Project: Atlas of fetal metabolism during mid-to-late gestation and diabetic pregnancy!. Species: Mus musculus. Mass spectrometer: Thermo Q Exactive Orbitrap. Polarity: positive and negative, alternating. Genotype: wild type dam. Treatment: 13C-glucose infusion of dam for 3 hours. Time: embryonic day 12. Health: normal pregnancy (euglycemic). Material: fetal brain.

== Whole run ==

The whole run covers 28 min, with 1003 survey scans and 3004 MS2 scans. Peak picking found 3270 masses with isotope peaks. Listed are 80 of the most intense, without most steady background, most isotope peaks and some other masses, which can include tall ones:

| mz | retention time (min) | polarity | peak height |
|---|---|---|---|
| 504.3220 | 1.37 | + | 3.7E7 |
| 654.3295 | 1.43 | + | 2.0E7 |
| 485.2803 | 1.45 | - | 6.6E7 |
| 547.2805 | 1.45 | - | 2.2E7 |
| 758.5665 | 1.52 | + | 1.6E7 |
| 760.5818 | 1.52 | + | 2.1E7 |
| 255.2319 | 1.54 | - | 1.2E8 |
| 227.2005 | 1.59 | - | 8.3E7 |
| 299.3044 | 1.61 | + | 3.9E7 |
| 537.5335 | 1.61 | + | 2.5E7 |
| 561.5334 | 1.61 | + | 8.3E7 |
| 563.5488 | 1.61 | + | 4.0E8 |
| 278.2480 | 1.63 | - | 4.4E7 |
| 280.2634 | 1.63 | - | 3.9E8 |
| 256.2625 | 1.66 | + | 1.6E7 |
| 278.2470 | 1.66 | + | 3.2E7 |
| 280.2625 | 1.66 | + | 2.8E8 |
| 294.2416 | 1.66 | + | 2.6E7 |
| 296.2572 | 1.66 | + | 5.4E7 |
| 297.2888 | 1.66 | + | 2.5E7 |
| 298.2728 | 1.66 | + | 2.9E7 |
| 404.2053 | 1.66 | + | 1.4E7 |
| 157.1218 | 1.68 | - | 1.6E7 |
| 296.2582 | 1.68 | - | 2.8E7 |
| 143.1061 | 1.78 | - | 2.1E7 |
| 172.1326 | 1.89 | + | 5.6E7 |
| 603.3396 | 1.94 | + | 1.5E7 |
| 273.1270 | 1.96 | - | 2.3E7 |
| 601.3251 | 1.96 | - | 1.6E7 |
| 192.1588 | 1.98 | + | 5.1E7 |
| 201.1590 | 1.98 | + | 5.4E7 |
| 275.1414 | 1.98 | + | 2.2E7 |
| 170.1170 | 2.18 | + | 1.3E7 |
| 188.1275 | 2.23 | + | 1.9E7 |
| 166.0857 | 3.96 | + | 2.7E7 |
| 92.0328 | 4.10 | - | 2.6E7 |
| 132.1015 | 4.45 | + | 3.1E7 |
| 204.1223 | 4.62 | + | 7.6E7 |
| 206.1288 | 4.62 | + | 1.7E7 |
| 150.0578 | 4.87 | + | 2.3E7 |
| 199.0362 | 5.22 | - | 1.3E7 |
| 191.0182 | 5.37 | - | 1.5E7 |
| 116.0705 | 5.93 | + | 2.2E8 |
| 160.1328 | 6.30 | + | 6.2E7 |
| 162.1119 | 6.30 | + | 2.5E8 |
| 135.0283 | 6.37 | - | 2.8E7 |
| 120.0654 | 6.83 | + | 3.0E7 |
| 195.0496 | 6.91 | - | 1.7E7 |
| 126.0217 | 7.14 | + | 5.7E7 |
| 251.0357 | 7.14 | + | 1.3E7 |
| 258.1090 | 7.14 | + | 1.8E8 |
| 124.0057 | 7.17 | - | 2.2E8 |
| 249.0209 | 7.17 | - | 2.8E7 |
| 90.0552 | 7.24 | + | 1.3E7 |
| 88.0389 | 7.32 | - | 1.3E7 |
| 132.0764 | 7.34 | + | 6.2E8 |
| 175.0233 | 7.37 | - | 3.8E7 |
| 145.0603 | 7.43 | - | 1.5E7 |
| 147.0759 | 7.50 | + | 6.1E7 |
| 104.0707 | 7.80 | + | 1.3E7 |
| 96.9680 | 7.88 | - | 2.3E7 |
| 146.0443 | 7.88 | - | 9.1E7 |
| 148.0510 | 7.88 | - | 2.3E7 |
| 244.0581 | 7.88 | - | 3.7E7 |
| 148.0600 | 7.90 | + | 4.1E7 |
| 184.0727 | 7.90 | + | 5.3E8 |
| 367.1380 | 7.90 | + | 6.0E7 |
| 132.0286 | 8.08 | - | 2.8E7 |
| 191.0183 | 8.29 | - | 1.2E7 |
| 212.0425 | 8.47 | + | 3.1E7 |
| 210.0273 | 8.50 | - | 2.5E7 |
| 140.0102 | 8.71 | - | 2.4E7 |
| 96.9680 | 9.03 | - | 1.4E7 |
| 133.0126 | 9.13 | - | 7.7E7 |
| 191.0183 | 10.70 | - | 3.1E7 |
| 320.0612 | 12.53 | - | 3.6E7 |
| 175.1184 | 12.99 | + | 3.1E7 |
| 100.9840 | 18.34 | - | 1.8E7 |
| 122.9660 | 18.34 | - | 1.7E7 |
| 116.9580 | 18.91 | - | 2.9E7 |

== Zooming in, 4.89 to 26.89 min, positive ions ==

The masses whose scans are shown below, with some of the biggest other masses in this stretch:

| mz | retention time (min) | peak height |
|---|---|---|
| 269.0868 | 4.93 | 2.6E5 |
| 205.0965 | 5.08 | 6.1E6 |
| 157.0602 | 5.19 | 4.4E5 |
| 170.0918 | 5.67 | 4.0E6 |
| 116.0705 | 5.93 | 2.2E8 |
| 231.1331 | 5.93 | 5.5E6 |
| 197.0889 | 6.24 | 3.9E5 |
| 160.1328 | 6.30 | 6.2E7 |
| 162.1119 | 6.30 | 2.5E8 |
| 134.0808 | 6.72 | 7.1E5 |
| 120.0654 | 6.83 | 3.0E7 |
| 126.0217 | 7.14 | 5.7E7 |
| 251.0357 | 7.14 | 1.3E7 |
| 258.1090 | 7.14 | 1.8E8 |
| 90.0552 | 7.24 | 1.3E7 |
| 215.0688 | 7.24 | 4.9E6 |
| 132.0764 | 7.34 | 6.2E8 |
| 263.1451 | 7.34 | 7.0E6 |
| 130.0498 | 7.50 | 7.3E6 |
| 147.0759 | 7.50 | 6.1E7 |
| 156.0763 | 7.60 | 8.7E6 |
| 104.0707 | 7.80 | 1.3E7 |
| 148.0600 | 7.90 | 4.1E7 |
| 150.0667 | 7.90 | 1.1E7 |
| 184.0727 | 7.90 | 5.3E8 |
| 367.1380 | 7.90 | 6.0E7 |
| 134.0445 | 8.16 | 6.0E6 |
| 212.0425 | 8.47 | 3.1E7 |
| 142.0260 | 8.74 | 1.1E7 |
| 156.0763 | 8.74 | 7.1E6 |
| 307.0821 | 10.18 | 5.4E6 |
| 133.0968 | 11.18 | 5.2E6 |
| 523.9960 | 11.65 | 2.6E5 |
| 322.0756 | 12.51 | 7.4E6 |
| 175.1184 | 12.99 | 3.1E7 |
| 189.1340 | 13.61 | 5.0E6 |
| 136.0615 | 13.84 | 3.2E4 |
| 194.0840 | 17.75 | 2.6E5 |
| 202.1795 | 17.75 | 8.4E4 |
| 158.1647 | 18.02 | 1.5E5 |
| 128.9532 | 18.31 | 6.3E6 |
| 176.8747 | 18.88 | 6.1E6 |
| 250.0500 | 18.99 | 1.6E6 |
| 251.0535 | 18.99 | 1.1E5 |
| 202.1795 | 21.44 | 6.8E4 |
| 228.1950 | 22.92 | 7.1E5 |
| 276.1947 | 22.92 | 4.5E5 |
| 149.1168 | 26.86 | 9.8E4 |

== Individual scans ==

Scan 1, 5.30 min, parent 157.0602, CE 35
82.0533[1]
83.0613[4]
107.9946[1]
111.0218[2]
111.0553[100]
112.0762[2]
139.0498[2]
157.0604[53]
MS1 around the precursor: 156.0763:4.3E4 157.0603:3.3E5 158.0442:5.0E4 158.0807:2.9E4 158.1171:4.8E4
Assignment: [M+H]+ of C6H8N2O3, probably O=C(O)C(O)Cc1c[nH]cn1. Confidence 0.76.
Assigned peaks: 83.0613 C4H7N2+ loss of C2H2O3 | 111.0553 C5H7N2O+ loss of CH2O2 | 157.0604 precursor
Possible structures for C6H8N2O3 [M+H]+ (probability): 76% O=C(O)C(O)Cc1c[nH]cn1 | 24% not listed

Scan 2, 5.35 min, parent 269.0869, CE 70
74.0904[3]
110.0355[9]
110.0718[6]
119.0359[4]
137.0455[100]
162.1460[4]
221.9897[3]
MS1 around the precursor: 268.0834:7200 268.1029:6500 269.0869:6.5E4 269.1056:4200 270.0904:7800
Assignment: Tentatively Inosine, O=c1nc[nH]c2c1ncn2C1OC(CO)C(O)C1O (C10H12N4O5, [M+H]+). Confidence 0.59.
Assigned peaks: 110.0355 C4H4N3O+ | 110.0718 C5H8N3+ | 137.0455 C5H5N4O+
Possible structures for C10H12N4O5 [M+H]+ (probability): 59% Inosine, O=c1nc[nH]c2c1ncn2C1OC(CO)C(O)C1O | 8% Allopurinol riboside, OCC1OC(n2ncc3c(O)ncnc32)C(O)C1O | 33% not listed

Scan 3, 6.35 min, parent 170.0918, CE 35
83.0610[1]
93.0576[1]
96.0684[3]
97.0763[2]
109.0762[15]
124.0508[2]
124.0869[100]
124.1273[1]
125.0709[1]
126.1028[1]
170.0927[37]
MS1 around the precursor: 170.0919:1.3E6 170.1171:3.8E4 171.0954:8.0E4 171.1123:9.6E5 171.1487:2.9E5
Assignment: [M+H]+ of C7H11N3O2, probably 1-Methyl-L-histidine, Cn1cnc(CC(N)C(=O)O)c1. Confidence 0.79.
Assigned peaks: 109.0762 C6H9N2+ loss of CH3NO2 | 124.0869 C6H10N3+ loss of CH2O2 | 170.0927 precursor
Possible structures for C7H11N3O2 [M+H]+ (probability): 79% 1-Methyl-L-histidine, Cn1cnc(CC(N)C(=O)O)c1 | 4% 3-methylhistidine, Cn1cncc1CC(N)C(=O)O | 17% not listed

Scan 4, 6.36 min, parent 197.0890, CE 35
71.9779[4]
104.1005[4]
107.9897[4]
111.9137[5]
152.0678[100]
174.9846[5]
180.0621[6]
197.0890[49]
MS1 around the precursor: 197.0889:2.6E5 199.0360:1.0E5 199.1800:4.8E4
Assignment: Likely formula C7H14N2O3 ([M+Na]+, ion C7H14N2NaO3+). A better scan would help confirm this. Confidence 0.87.
Assigned peaks: 152.0678 C6H11NNaO2+ loss of CH3NO | 180.0621 C7H11NNaO3+ loss of NH3 | 197.0890 precursor
Possible structures for C7H14N2O3 [M+Na]+ (probability): 16% N-epsilon-Formyl-L-lysine, NC(CCCCNC=O)C(=O)O | 84% not listed

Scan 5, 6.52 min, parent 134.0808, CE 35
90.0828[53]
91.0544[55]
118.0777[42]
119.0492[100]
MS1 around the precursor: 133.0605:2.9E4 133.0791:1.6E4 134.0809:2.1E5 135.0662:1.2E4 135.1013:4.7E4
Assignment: Tentative composition C5H12NO3+. Some main peaks are unassigned, so the spectrum may be mixed.

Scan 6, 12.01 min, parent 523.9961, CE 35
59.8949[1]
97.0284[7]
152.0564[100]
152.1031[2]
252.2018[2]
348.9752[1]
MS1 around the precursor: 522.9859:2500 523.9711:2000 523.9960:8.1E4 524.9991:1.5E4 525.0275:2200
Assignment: [M+H]+ of C10H16N5O14P3; probably Guanosine triphosphate, Nc1nc2c(ncn2C2OC(COP(=O)(O)OP(=O)(O)OP(=O)(O)O)C(O)C2O)c(=O)[nH]1 or a near isomer. Confidence 0.77.
Assigned peaks: 97.0284 C5H5O2+ | 152.0564 C5H6N5O+
Possible structures for C10H16N5O14P3 [M+H]+ (probability): 47% Guanosine triphosphate, Nc1nc2c(ncn2C2OC(COP(=O)(O)OP(=O)(O)OP(=O)(O)O)C(O)C2O)c(=O)[nH]1 | 7% N=c1nc(O)c2ncn(C3OC(COP(=O)(O)OP(=O)(O)O)C(OP(=O)(O)O)C3O)c2[nH]1 | 5% 8-hydroxy-ATP, Nc1ncnc2c1nc(O)n2C1OC(COP(=O)(O)OP(=O)(O)OP(=O)(O)O)C(O)C1O | 41% not listed

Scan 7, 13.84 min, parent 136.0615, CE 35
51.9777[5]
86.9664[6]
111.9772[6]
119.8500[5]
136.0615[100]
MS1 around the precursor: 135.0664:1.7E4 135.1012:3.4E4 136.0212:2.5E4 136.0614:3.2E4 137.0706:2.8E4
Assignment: Tentative composition C5H6N5+. The spectrum may be mixed.

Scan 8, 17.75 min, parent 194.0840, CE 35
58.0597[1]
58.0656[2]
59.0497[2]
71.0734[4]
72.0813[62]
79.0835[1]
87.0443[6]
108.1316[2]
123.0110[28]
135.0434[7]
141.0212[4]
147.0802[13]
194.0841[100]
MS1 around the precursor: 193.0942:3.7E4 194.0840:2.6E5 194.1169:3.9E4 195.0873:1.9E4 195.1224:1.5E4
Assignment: Tentative composition C7H16NO3S+. Confidence 0.77.
Assigned peaks: 72.0813 C4H10N+ | 87.0443 C4H7O2+ | 123.0110 C3H7O3S+ loss of C4H9N | 194.0841 precursor

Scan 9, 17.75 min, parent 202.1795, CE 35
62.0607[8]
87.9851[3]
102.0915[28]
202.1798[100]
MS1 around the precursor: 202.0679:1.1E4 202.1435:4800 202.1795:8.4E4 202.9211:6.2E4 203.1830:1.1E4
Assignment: Ion formula C11H24NO2+; adduct and structure open. Confidence 0.98.
Assigned peaks: 62.0607 C2H8NO+ | 102.0915 C5H12NO+ | 202.1798 precursor
Possible structures for C11H23NO2 [M+H]+ (probability): 46% 4-Hydroxy-1-(2-hydroxyethyl)-2,2,6,6-tetramethylpiperidine, CC1(C)CC(O)CC(C)(C)N1CCO | 54% not listed

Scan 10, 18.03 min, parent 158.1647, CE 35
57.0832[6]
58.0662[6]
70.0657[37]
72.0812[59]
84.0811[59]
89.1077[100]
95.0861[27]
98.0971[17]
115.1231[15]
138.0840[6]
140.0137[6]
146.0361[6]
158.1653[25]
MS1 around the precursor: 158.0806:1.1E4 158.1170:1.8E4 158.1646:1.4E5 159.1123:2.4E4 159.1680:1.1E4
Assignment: Likely formula C8H19N3 ([M+H]+, ion C8H20N3+). Confidence 0.95.
Assigned peaks: 70.0657 C4H8N+ loss of C4H12N2 | 72.0812 C4H10N+ loss of C4H10N2 | 84.0811 C5H10N+ loss of C3H10N2 | 89.1077 C4H13N2+ loss of C4H7N | 98.0971 C6H12N+ loss of C2H8N2 | 115.1231 C6H15N2+ loss of C2H5N | 158.1653 precursor
Possible structures for C8H19N3 [M+H]+ (probability): 15% NCC=CCNCCCCN (in silico) | 3% CNCCCNCC=CCN (in silico) | 82% not listed

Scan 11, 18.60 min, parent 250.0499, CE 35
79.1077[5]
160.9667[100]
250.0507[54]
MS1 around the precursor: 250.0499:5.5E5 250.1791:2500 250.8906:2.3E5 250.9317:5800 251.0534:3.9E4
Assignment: Ion formula C7H17KNO4S+; adduct and structure open. This ion alone may not settle the call. Confidence 0.96.
Assigned peaks: 160.9667 C3H6KO3S+ loss of C4H11NO | 250.0507 precursor

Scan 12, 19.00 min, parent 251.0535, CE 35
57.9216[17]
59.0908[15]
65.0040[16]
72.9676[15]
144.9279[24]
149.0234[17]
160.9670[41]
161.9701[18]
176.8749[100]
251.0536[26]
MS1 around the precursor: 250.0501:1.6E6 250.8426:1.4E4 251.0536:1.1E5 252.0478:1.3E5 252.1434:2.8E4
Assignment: Reads as inorganic or metal-containing ion. Confidence 0.65.

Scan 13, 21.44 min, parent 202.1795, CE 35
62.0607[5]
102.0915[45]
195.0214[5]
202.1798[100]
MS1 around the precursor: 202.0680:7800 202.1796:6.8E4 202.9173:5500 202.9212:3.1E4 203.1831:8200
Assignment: Ion formula C11H24NO2+; adduct and structure open. Confidence 0.98.
Assigned peaks: 62.0607 C2H8NO+ | 102.0915 C5H12NO+ | 202.1798 precursor
Possible structures for C11H23NO2 [M+H]+ (probability): 24% 4-Hydroxy-1-(2-hydroxyethyl)-2,2,6,6-tetramethylpiperidine, CC1(C)CC(O)CC(C)(C)N1CCO | 76% not listed

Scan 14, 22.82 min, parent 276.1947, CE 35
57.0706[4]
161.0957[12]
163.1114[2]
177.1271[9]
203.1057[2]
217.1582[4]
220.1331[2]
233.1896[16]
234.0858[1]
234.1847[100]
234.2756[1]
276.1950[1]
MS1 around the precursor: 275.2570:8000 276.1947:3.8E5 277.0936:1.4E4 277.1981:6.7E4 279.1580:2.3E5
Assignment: Ion formula C17H26NO2+; adduct and structure open. Confidence 0.99.
Assigned peaks: 57.0706 C4H9+ | 161.0957 C11H13O+ | 177.1271 C12H17O+ loss of C5H9NO | 217.1582 C15H21O+ loss of C2H5NO | 233.1896 C16H25O+ loss of HNCO | 234.1847 C15H24NO+ loss of C2H2O | 276.1950 precursor

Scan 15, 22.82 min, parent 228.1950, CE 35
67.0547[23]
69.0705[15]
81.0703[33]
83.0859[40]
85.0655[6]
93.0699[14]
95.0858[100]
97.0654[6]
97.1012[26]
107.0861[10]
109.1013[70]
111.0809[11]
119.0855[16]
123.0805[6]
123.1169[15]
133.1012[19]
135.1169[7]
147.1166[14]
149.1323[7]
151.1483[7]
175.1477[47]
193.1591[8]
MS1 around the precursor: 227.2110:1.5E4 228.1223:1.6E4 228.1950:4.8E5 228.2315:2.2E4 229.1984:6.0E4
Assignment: Ion formula C13H26NO2+; adduct and structure open. Confidence 1.00. Likely class: Fatty Acyls.
Assigned peaks: 67.0547 C5H7+ | 69.0705 C5H9+ | 81.0703 C6H9+ | 83.0859 C6H11+ | 85.0655 C5H9O+ | 93.0699 C7H9+ | 95.0858 C7H11+ | 97.0654 C6H9O+ | 97.1012 C7H13+ | 107.0861 C8H11+ | 109.1013 C8H13+ | 111.0809 C7H11O+ | 119.0855 C9H11+ | 123.0805 C8H11O+ | 123.1169 C9H15+ | 133.1012 C10H13+ | 135.1169 C10H15+ | 147.1166 C11H15+ | 149.1323 C11H17+ | 151.1483 C11H19+ loss of C2H7NO2 | 175.1477 C13H19+ loss of 2 H2O + NH3 | 193.1591 C13H21O+ loss of H2O + NH3

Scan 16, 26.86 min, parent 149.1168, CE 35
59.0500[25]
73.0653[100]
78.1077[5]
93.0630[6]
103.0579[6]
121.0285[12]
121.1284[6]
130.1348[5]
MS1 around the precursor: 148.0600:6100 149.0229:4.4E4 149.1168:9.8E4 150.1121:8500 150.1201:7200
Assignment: Ion formula C7H17O3+; adduct and structure open. A better scan would help confirm this. Confidence 0.96.
Assigned peaks: 59.0500 C3H7O+ loss of C4H10O2 | 73.0653 C4H9O+ loss of C3H8O2
Possible structures for C7H16O3 [M+H]+ (probability): 6% 1-(1-methoxypropan-2-yloxy)propan-2-ol, COCC(C)OCC(C)O | 4% 2-(1-methoxypropoxy)propan-1-ol, CCC(OC)OC(C)CO | 90% not listed

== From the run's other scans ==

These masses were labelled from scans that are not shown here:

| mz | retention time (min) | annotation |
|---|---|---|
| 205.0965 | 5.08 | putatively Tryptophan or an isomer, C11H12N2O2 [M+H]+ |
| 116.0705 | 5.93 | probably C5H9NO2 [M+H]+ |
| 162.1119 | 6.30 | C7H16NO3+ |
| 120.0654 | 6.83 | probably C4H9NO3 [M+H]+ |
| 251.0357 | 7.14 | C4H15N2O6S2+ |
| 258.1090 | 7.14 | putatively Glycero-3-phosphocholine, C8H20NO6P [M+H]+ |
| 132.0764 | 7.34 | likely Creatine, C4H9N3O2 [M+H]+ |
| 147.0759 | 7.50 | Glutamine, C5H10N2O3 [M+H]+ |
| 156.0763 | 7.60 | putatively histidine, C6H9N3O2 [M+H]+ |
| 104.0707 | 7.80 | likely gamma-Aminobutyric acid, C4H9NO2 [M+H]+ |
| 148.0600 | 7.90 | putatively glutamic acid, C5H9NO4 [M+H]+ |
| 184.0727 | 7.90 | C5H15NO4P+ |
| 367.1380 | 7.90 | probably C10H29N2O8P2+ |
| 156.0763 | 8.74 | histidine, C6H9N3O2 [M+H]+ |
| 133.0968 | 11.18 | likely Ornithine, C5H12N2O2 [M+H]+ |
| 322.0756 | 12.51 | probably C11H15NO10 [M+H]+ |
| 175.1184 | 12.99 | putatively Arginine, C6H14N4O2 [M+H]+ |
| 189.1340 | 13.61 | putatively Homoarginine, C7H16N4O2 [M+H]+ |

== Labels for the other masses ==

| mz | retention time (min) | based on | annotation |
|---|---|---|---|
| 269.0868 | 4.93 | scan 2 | tentatively Inosine, C10H12N4O5 [M+H]+ |
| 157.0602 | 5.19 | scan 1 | likely O=C(O)C(O)Cc1c[nH]cn1, C6H8N2O3 [M+H]+ |
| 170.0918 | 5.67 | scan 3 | likely 1-Methyl-L-histidine, C7H11N3O2 [M+H]+ |
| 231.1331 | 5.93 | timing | probably [2M+H]+ of the molecule that gives 116.0705 (C5H9NO2) |
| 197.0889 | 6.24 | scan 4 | probably C7H14N2O3 [M+Na]+ |
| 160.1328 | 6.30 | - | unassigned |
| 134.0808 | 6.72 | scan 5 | tentatively C5H12NO3+ (the spectrum may be mixed) |
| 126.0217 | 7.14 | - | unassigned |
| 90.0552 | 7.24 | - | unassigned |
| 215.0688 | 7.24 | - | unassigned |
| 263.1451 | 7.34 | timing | probably [2M+H]+ of the molecule that gives 132.0764 (likely Creatine) |
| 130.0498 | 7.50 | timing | probably [M+H-NH3]+ of the molecule that gives 147.0759 (Glutamine) |
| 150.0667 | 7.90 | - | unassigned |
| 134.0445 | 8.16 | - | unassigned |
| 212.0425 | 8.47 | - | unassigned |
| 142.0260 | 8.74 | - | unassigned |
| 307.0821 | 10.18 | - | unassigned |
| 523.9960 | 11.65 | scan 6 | likely Guanosine triphosphate or an isomer, C10H16N5O14P3 [M+H]+ |
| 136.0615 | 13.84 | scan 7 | tentatively C5H6N5+ (the spectrum may be mixed) |
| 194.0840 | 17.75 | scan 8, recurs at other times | tentatively C7H16NO3S+ (perhaps background, or a peak's tail) |
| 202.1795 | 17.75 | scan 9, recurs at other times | C11H24NO2+ (perhaps background, or a peak's tail) |
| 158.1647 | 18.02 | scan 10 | probably C8H19N3 [M+H]+ |
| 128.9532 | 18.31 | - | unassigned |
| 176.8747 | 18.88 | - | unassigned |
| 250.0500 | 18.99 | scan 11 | probably C7H17KNO4S+ |
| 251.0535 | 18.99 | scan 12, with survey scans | probably an isotope peak of 250.0500 |
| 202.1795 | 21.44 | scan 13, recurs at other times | C11H24NO2+ (perhaps background, or a peak's tail) |
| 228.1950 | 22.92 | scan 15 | C13H26NO2+ |
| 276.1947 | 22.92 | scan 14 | C17H26NO2+ |
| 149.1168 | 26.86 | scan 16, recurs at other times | probably C7H17O3+ (perhaps background, or a peak's tail) |

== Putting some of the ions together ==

- At 5.93 min, 2 masses probably come from one molecule, C5H9NO2: 116.0705 [M+H]+ and 231.1331 [2M+H]+.
- At 7.34 min, 2 masses probably come from one molecule, likely Creatine (C4H9N3O2): 132.0764 [M+H]+ and 263.1451 [2M+H]+.
- At 7.50 min, 2 masses probably come from one molecule, Glutamine (C5H10N2O3): 147.0759 [M+H]+ and 130.0498 [M+H-NH3]+.